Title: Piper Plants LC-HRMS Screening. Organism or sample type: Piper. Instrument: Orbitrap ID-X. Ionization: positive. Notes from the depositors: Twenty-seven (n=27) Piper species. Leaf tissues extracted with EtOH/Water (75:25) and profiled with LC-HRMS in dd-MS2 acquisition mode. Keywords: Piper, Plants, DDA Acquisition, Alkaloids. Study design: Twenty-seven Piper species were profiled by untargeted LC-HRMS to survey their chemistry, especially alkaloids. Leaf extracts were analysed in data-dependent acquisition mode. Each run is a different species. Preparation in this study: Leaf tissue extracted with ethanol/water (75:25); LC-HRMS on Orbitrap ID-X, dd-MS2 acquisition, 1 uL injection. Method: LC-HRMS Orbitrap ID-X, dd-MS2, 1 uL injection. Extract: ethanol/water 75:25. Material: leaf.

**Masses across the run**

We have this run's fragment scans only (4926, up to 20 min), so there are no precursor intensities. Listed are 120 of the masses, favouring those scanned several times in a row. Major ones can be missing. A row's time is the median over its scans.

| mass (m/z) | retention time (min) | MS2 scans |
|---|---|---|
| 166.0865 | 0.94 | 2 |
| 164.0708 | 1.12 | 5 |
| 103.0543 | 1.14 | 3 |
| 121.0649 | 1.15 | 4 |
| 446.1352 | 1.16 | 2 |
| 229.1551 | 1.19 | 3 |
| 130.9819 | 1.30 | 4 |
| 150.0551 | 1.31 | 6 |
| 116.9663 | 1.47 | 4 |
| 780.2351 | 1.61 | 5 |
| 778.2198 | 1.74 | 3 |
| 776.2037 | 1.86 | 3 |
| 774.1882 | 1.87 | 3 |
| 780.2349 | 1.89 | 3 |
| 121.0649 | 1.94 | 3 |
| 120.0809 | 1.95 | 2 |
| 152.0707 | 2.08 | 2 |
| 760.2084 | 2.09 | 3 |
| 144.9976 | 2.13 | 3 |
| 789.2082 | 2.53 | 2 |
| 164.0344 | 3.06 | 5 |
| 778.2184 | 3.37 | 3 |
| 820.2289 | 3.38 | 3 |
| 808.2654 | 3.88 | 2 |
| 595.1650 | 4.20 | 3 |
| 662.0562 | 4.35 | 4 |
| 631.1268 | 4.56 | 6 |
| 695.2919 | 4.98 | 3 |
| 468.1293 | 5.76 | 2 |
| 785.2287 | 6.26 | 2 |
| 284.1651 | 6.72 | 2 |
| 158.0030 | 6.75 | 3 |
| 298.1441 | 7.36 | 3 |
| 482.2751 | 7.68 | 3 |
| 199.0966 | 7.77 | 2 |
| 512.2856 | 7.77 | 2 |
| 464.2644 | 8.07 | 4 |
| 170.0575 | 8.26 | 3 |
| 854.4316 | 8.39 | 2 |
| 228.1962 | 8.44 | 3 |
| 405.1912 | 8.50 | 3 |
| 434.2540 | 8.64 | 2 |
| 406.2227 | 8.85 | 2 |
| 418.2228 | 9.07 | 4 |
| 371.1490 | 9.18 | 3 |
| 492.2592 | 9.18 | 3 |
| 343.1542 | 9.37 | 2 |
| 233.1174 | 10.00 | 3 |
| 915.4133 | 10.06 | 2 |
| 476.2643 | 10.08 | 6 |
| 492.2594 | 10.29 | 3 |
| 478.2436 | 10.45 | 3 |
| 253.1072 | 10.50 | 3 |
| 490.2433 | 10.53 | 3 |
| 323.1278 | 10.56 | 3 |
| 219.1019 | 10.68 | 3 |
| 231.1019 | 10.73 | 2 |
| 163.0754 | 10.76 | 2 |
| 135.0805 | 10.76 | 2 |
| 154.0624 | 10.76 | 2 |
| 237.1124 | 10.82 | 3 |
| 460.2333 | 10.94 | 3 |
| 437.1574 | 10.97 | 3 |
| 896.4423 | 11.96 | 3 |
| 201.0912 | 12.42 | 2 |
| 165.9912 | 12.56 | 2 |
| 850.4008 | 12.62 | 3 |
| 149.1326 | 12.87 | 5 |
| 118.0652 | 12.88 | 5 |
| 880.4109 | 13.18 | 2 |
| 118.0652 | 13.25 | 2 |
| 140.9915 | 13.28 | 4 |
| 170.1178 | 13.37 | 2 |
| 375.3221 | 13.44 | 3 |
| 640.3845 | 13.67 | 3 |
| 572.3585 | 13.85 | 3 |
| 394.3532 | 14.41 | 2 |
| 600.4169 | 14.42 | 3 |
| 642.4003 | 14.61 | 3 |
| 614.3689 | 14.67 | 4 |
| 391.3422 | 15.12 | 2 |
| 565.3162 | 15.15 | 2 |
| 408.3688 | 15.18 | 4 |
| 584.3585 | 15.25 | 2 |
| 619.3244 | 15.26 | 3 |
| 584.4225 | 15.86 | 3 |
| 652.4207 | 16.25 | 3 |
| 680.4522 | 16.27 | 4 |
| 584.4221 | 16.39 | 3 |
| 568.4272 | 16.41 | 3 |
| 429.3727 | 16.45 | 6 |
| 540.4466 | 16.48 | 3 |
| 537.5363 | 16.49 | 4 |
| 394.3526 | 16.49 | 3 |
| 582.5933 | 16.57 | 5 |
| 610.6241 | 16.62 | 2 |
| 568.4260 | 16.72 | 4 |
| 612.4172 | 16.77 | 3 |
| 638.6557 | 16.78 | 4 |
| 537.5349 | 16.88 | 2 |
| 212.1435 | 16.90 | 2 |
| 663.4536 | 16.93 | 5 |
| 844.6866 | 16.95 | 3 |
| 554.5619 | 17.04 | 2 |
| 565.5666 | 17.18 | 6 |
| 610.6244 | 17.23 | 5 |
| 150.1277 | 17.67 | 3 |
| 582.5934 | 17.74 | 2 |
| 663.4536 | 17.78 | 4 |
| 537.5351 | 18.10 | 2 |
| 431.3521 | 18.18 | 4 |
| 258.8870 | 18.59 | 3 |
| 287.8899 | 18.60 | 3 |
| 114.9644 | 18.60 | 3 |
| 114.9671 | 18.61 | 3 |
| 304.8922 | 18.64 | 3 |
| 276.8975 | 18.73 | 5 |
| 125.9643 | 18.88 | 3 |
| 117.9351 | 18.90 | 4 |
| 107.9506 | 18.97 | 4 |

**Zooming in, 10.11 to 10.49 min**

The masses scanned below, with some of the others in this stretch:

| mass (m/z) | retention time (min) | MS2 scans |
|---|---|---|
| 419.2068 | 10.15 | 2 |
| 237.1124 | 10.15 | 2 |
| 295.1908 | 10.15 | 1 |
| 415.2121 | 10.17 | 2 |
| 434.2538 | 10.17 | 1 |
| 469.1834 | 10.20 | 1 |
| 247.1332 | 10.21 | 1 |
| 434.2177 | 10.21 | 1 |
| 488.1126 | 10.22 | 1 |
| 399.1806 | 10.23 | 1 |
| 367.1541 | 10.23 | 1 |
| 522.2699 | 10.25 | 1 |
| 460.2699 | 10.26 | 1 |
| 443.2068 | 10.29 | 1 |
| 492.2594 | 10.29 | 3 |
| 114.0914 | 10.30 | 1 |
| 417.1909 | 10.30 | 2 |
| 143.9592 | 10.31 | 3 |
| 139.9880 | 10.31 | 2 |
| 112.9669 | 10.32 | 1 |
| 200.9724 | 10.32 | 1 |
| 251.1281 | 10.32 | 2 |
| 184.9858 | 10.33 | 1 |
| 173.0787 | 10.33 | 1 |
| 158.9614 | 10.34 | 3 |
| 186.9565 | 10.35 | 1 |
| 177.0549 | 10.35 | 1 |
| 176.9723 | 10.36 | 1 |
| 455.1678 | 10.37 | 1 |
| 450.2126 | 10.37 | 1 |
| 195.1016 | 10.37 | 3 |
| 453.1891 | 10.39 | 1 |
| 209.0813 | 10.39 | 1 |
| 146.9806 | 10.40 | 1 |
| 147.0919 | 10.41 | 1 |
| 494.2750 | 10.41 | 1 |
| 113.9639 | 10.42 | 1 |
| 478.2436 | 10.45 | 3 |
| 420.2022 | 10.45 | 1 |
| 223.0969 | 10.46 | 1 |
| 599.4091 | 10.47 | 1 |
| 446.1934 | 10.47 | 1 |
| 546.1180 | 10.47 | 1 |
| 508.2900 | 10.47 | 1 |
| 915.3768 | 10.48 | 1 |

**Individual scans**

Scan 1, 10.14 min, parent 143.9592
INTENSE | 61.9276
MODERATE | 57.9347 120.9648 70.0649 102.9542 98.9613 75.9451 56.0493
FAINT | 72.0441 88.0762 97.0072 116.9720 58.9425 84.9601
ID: Likely inorganic or metal-containing ion.

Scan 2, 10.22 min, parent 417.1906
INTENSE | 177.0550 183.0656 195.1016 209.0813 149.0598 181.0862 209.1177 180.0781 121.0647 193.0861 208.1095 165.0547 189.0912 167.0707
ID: C23H29O7+; most likely C23H28O7 as [M+H]+. No structure assigned.
Assigned peaks:
- 209.1177 C12H17O3+
- 209.0813 C11H13O4+
- 208.1095 C12H16O3+•
- 195.1016 C11H15O3+
- 193.0861 C11H13O3+
- 189.0912 C12H13O2+
- 183.0656 C9H11O4+
- 181.0862 C10H13O3+
- 180.0781 C10H12O3+•
- 177.0550 C10H9O3+
- 167.0707 C9H11O3+
- 165.0547 C9H9O3+
- 149.0598 C9H9O2+
- 121.0647 C8H9O+

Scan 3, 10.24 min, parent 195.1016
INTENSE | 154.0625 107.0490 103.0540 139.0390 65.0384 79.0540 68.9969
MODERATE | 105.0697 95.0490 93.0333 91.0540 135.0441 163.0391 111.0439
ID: The ion is C11H15O3+. May be an in-source fragment.
Assigned peaks:
- 154.0625 C8H10O3+•
- 139.0390 C7H7O3+ loss of C4H8
- 135.0441 C8H7O2+ loss of C3H8O
- 111.0439 C6H7O2+ loss of C5H8O
- 107.0490 C7H7O+ loss of C4H8O2
- 105.0697 C8H9+ loss of C3H6O3
- 103.0540 C8H7+ loss of C3H8O3
- 95.0490 C6H7O+ loss of C5H8O2
- 93.0333 C6H5O+ loss of C5H10O2
- 91.0540 C7H7+ loss of C4H8O3
- 79.0540 C6H7+ loss of C5H8O3
- 68.9969 C3HO2+ loss of C8H14O
- 65.0384 C5H5+ loss of C6H10O3

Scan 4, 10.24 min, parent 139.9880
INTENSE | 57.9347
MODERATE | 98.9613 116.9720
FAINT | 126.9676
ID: Likely inorganic or metal-containing ion.

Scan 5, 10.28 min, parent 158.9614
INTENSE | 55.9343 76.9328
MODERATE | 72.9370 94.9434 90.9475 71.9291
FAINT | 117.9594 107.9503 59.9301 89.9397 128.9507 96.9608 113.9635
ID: Likely salt cluster ion.

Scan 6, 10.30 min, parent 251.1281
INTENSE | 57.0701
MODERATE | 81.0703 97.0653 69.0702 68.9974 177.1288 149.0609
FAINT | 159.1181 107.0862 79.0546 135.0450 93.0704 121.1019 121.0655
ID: C14H19O4+; most likely C14H18O4 as [M+H]+. No structure assigned.
Assigned peaks:
- 107.0862 C8H11+ loss of C6H8O4
- 97.0653 C6H9O+ loss of C8H10O3
- 93.0704 C7H9+ loss of C7H10O4
- 81.0703 C6H9+ loss of C8H10O4
- 79.0546 C6H7+ loss of C8H12O4
- 69.0702 C5H9+ loss of C9H10O4
- 68.9974 C3HO2+ loss of C11H18O2
- 57.0701 C4H9+ loss of C10H10O4
Chance of each structure for C14H18O4 [M+H]+:
- 3,6-ditert-butylfuro[3,2-b]furan-2,5-dione, CC(C)(C)C1=C2OC(=O)C(C(C)(C)C)=C2OC1=O (10%)
- 1,4-ditert-butylfuro[3,4-c]furan-3,6-dione, CC(C)(C)C1=C2C(=O)OC(C(C)(C)C)=C2C(=O)O1 (7%)
- C=CC1(C)COC(=O)C12OC(C(C)CC)=CC2=O (6%)
- other (77%)

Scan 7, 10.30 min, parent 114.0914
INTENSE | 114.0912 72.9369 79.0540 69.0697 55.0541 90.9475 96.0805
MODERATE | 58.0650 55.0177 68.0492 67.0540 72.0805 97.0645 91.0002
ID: C6H12NO+; most likely C6H11NO as [M+H]+. No structure assigned.
Assigned peaks:
- 114.0912 precursor
- 97.0645 C6H9O+ loss of NH3
- 96.0805 C6H10N+ loss of H2O
- 79.0540 C6H7+ loss of H2O + NH3
- 72.0805 C4H10N+ loss of C2H2O
- 69.0697 C5H9+ loss of CH3NO
- 68.0492 C4H6N+ loss of C2H6O
- 67.0540 C5H7+ loss of CH5NO
- 58.0650 C3H8N+ loss of C3H4O
- 55.0541 C4H7+ loss of C2H5NO
- 55.0177 C3H3O+ loss of C3H9N
Chance of each structure:
- Caprolactam, OC1=NCCCCC1 as [M+H]+ (12%)
- Aminocaproic acid, NCCCCCC(=O)O as [M+H-H2O]+ (4%)
- Leucine, CC(C)CC(N)C(=O)O as [M+H-H2O]+ (4%)
- 3-iminohexan-2-one, CCCC(=N)C(C)=O as [M+H]+ (3%)
- other (77%)

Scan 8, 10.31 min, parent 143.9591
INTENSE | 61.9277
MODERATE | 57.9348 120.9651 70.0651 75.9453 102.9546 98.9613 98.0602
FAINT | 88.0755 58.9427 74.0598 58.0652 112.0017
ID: Likely inorganic or metal-containing ion.

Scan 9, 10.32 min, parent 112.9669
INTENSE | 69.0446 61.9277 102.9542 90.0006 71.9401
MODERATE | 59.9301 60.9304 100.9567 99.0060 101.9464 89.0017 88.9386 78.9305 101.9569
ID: Likely inorganic or metal-containing ion.

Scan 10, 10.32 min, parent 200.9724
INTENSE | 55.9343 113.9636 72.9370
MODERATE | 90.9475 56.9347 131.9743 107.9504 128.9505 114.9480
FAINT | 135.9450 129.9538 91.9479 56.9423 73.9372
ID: Likely inorganic or metal-containing ion.

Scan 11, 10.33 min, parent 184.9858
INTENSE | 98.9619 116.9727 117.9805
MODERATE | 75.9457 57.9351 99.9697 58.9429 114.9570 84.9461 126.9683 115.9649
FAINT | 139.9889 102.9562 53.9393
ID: Likely inorganic or metal-containing ion.

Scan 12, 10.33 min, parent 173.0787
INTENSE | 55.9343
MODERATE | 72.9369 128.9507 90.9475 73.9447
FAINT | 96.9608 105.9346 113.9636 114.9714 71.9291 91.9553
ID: Likely inorganic or metal-containing ion.

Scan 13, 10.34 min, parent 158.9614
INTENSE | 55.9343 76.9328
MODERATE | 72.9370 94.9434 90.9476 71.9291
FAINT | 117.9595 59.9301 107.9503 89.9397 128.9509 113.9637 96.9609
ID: Likely salt cluster ion.

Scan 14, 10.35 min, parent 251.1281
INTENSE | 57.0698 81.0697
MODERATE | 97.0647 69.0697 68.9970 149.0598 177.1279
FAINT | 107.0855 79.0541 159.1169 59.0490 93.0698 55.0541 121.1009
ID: C14H19O4+; most likely C14H18O4 as [M+H]+. No structure assigned.
Assigned peaks:
- 177.1279 C12H17O+ loss of C2H2O3
- 159.1169 C12H15+ loss of C2H4O4
- 149.0598 C9H9O2+ loss of C5H10O2
- 121.1009 C9H13+ loss of C5H6O4
- 107.0855 C8H11+ loss of C6H8O4
- 97.0647 C6H9O+ loss of C8H10O3
- 93.0698 C7H9+ loss of C7H10O4
- 81.0697 C6H9+ loss of C8H10O4
- 79.0541 C6H7+ loss of C8H12O4
- 69.0697 C5H9+ loss of C9H10O4
- 68.9970 C3HO2+ loss of C11H18O2
- 59.0490 C3H7O+ loss of C11H12O3
- 57.0698 C4H9+ loss of C10H10O4
- 55.0541 C4H7+ loss of C10H12O4
Chance of each structure for C14H18O4 [M+H]+:
- 3,6-ditert-butylfuro[3,2-b]furan-2,5-dione, CC(C)(C)C1=C2OC(=O)C(C(C)(C)C)=C2OC1=O (10%)
- 1,4-ditert-butylfuro[3,4-c]furan-3,6-dione, CC(C)(C)C1=C2C(=O)OC(C(C)(C)C)=C2C(=O)O1 (7%)
- C=CC1(C)COC(=O)C12OC(C(C)CC)=CC2=O (6%)
- other (77%)

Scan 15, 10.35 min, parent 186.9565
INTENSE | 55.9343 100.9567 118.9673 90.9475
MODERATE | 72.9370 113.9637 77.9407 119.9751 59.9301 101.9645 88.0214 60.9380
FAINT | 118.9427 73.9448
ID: Likely inorganic or metal-containing ion.

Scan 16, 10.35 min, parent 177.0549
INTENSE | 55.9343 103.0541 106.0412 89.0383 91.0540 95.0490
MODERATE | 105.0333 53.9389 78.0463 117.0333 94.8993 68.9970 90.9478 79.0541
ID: C10H9O3+; most likely C10H8O3 as [M+H]+. No structure assigned.
Assigned peaks:
- 117.0333 C8H5O+ loss of C2H4O2
- 106.0412 C7H6O+•
- 105.0333 C7H5O+ loss of C3H4O2
- 103.0541 C8H7+ loss of C2H2O3
- 95.0490 C6H7O+ loss of C4H2O2
- 91.0540 C7H7+ loss of C3H2O3
- 89.0383 C7H5+ loss of C3H4O3
- 79.0541 C6H7+ loss of C4H2O3
- 78.0463 C6H6+•
- 68.9970 C3HO2+ loss of C7H8O

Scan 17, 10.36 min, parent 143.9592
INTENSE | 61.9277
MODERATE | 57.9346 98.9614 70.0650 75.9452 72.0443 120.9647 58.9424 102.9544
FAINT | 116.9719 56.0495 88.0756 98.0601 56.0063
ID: Likely inorganic or metal-containing ion.

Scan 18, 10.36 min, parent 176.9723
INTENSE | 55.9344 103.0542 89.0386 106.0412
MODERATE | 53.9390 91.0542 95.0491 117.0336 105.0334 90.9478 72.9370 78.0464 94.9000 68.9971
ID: Likely inorganic or metal-containing ion. This scan alone may not settle the call.

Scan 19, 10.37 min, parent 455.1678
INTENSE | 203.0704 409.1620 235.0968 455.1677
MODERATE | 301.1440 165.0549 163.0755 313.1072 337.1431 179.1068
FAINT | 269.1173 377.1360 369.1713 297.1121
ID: Best ion formula, uncertain: C23H28NaO8+.
Assigned peaks:
- 455.1677 precursor
- 409.1620 C22H26NaO6+ loss of CH2O2
- 377.1360 C21H22NaO5+ loss of C2H6O3
- 337.1431 C21H21O4+
- 313.1072 C18H17O5+ loss of C5H11NaO3
- 301.1440 C18H21O4+ loss of C5H7NaO4
- 297.1121 C18H17O4+ loss of C5H11NaO4
- 269.1173 C17H17O3+ loss of C6H11NaO5
- 235.0968 C13H15O4+
- 203.0704 C12H11O3+
- 179.1068 C11H15O2+
- 165.0549 C9H9O3+
- 163.0755 C10H11O2+

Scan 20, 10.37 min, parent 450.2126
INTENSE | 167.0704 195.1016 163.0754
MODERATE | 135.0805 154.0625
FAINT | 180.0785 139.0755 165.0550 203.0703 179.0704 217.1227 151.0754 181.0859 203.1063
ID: Best ion formula, uncertain: C23H32NO8+.
Assigned peaks:
- 217.1227 C14H17O2+
- 203.0703 C12H11O3+
- 195.1016 C11H15O3+
- 179.0704 C10H11O3+
- 167.0704 C9H11O3+
- 165.0550 C9H9O3+
- 163.0754 C10H11O2+
- 154.0625 C8H10O3+•
- 139.0755 C8H11O2+
- 135.0805 C9H11O+

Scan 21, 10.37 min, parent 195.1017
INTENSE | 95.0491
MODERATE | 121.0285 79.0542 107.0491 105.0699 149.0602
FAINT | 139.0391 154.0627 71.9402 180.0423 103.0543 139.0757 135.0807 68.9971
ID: C11H15O3+; most likely C11H14O3 as [M+H]+. No structure assigned.
Assigned peaks:
- 149.0602 C9H9O2+ loss of C2H6O
- 139.0757 C8H11O2+ loss of C3H4O
- 139.0391 C7H7O3+ loss of C4H8
- 135.0807 C9H11O+ loss of C2H4O2
- 121.0285 C7H5O2+ loss of C4H10O
- 107.0491 C7H7O+ loss of C4H8O2
- 105.0699 C8H9+ loss of C3H6O3
- 103.0543 C8H7+ loss of C3H8O3
- 95.0491 C6H7O+ loss of C5H8O2
- 79.0542 C6H7+ loss of C5H8O3
- 68.9971 C3HO2+ loss of C8H14O
Chance of each structure for C11H14O3 [M+H]+:
- Ethyl 4-ethoxybenzoate, CCOC(=O)c1ccc(OCC)cc1 (26%)
- Butyl paraben, CCCCOC(=O)c1ccc(O)cc1 (6%)
- ethyl 3-ethoxybenzoate, CCOC(=O)c1cccc(OCC)c1 (3%)
- Isobutyl 4-hydroxybenzoate, CC(C)COC(=O)c1ccc(O)cc1 (3%)
- other (62%)

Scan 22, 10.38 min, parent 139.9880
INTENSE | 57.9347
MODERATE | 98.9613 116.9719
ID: Likely inorganic or metal-containing ion.

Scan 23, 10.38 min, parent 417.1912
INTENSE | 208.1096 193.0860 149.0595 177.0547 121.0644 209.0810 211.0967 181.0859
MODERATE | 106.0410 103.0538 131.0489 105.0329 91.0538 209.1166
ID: C23H29O7+; most likely C23H28O7 as [M+H]+. No structure assigned.
Assigned peaks:
- 211.0967 C11H15O4+
- 209.1166 C12H17O3+
- 209.0810 C11H13O4+
- 208.1096 C12H16O3+•
- 193.0860 C11H13O3+
- 181.0859 C10H13O3+
- 177.0547 C10H9O3+
- 149.0595 C9H9O2+
- 131.0489 C9H7O+
- 121.0644 C8H9O+
- 106.0410 C7H6O+•
- 105.0329 C7H5O+
- 103.0538 C8H7+
- 91.0538 C7H7+

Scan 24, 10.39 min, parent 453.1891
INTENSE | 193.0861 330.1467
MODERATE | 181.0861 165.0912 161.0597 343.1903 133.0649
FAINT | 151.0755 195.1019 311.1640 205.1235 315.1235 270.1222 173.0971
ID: [M+Na]+ of C24H30O7; probably C=CCc1cc(OC)c(OC(C)C(OC(C)=O)c2ccc(OC)c(OC)c2)c(OC)c1 or a near isomer.
Assigned peaks:
- 343.1903 C21H27O4+ loss of C3H3NaO3
- 330.1467 C19H22O5+•
- 311.1640 C20H23O3+ loss of C4H7NaO4
- 195.1019 C11H15O3+
- 193.0861 C11H13O3+
- 181.0861 C10H13O3+
- 165.0912 C10H13O2+
- 161.0597 C10H9O2+
- 151.0755 C9H11O2+
- 133.0649 C9H9O+
Chance of each structure for C24H30O7 [M+Na]+:
- C=CCc1cc(OC)c(OC(C)C(OC(C)=O)c2ccc(OC)c(OC)c2)c(OC)c1 (5%)
- C=CCc1ccc(OC)c(OC(C)C(OC(C)=O)c2ccc(OC)c(OC)c2)c1OC (5%)
- C=CCc1cc(OC)c(OC)cc1OC(C)C(OC(C)=O)c1ccc(OC)c(OC)c1 (5%)
- other (85%)

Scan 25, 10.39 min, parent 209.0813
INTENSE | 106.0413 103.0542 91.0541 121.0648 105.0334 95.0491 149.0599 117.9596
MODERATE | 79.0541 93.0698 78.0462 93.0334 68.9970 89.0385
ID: The ion is C11H13O4+.
Assigned peaks:
- 149.0599 C9H9O2+ loss of C2H4O2
- 121.0648 C8H9O+ loss of C3H4O3
- 106.0413 C7H6O+•
- 105.0334 C7H5O+ loss of C4H8O3
- 103.0542 C8H7+ loss of C3H6O4
- 95.0491 C6H7O+ loss of C5H6O3
- 93.0698 C7H9+ loss of C4H4O4
- 93.0334 C6H5O+ loss of C5H8O3
- 91.0541 C7H7+ loss of C4H6O4
- 89.0385 C7H5+ loss of C4H8O4
- 79.0541 C6H7+ loss of C5H6O4
- 78.0462 C6H6+•
- 68.9970 C3HO2+ loss of C8H12O2

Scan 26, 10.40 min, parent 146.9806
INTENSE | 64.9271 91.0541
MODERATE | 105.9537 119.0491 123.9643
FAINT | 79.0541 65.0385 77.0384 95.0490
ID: Not annotated.

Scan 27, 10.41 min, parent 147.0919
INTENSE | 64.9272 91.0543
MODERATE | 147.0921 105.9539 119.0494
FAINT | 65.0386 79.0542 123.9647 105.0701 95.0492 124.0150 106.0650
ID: Best ion formula, uncertain: C9H11N2+. This spectrum alone may not be enough to confirm it. Much of the strong signal is not assigned to this ion.

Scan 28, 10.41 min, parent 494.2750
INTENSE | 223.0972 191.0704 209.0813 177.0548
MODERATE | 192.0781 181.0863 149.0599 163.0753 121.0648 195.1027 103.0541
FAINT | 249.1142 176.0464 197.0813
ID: Best ion formula, uncertain: C26H40NO8+. This ion alone may not settle the call.
Assigned peaks:
- 223.0972 C12H15O4+
- 209.0813 C11H13O4+
- 197.0813 C10H13O4+
- 192.0781 C11H12O3+•
- 191.0704 C11H11O3+
- 181.0863 C10H13O3+
- 177.0548 C10H9O3+
- 163.0753 C10H11O2+
- 149.0599 C9H9O2+
- 121.0648 C8H9O+
- 103.0541 C8H7+

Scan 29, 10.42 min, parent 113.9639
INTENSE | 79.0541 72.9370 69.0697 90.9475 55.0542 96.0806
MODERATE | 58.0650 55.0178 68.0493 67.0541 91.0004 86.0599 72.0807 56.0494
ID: No confident match or formula.

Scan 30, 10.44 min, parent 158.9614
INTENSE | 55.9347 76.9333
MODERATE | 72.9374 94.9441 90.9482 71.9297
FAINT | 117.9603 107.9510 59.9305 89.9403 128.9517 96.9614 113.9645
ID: Likely salt cluster ion.

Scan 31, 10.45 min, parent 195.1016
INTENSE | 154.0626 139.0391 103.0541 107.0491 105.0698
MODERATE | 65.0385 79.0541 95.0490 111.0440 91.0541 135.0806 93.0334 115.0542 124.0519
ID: The ion is C11H15O3+. May be an in-source fragment.
Assigned peaks:
- 154.0626 C8H10O3+•
- 139.0391 C7H7O3+ loss of C4H8
- 135.0806 C9H11O+ loss of C2H4O2
- 115.0542 C9H7+
- 111.0440 C6H7O2+ loss of C5H8O
- 107.0491 C7H7O+ loss of C4H8O2
- 105.0698 C8H9+ loss of C3H6O3
- 103.0541 C8H7+ loss of C3H8O3
- 95.0490 C6H7O+ loss of C5H8O2
- 93.0334 C6H5O+ loss of C5H10O2
- 91.0541 C7H7+ loss of C4H8O3
- 79.0541 C6H7+ loss of C5H8O3
- 65.0385 C5H5+ loss of C6H10O3

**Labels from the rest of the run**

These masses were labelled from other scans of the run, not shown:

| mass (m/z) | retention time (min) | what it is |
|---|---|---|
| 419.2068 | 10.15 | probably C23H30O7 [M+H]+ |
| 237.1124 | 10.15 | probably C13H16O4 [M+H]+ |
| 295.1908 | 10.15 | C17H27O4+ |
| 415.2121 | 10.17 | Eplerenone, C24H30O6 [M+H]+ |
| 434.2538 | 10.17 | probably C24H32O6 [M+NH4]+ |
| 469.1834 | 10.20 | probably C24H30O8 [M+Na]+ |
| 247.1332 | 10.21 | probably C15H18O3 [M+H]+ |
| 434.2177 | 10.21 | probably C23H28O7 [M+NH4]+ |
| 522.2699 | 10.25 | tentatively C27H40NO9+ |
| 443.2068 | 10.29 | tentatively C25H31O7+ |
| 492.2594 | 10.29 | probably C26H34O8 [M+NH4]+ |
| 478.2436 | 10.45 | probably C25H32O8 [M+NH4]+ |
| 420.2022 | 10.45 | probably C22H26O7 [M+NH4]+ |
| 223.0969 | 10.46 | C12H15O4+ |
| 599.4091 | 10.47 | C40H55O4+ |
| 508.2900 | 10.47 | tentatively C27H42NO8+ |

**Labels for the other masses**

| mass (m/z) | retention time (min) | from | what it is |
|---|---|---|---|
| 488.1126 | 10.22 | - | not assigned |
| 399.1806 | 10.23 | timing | probably [M+H-H2O]+ of the molecule that gives 434.2177 (C23H28O7) |
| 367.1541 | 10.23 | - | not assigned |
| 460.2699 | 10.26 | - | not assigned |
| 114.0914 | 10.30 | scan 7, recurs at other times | probably C6H11NO [M+H]+ (perhaps background, or a peak's tail) |
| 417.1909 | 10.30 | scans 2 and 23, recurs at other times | probably C23H28O7 [M+H]+ (perhaps background, or a peak's tail) |
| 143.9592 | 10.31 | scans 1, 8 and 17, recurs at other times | probably an inorganic or metal-containing ion (perhaps background, or a peak's tail) |
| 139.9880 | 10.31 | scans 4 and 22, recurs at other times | probably an inorganic or metal-containing ion (perhaps background, or a peak's tail) |
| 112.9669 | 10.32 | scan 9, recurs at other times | probably an inorganic or metal-containing ion (perhaps background, or a peak's tail) |
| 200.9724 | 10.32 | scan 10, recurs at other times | probably an inorganic or metal-containing ion (perhaps background, or a peak's tail) |
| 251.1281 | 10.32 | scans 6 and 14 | probably C14H18O4 [M+H]+ |
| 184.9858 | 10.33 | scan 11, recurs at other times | probably an inorganic or metal-containing ion (perhaps background, or a peak's tail) |
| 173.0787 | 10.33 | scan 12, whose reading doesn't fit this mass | not assigned |
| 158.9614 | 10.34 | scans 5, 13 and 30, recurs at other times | probably a salt cluster ion (perhaps background, or a peak's tail) |
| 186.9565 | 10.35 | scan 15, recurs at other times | probably an inorganic or metal-containing ion (perhaps background, or a peak's tail) |
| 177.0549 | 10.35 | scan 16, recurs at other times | probably C10H8O3 [M+H]+ (perhaps background, or a peak's tail) |
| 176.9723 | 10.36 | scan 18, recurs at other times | probably an inorganic or metal-containing ion (perhaps background, or a peak's tail) |
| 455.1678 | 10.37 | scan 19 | tentatively C23H28NaO8+ |
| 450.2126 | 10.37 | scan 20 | tentatively C23H32NO8+ |
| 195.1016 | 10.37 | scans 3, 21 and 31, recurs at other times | probably C11H14O3 [M+H]+ (perhaps background, or a peak's tail) |
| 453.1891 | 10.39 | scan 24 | likely C=CCc1cc(OC)c(OC(C)C(OC(C)=O)c2ccc(OC)c(OC)c2)c(OC)c1 or an isomer, C24H30O7 [M+Na]+ |
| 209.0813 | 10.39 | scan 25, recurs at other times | C11H13O4+ (perhaps background, or a peak's tail) |
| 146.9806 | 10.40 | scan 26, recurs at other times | not assigned (perhaps background, or a peak's tail) |
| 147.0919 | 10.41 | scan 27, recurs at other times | tentatively C9H11N2+ (the spectrum may be mixed) (perhaps background, or a peak's tail) |
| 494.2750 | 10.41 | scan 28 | tentatively C26H40NO8+ |
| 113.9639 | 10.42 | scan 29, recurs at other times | not assigned (perhaps background, or a peak's tail) |
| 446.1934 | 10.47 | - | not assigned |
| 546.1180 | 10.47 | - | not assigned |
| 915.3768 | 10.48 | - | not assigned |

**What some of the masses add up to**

- At 10.21 min, 2 masses probably come from one molecule, C23H28O7: 434.2177 [M+NH4]+ and 399.1806 [M+H-H2O]+.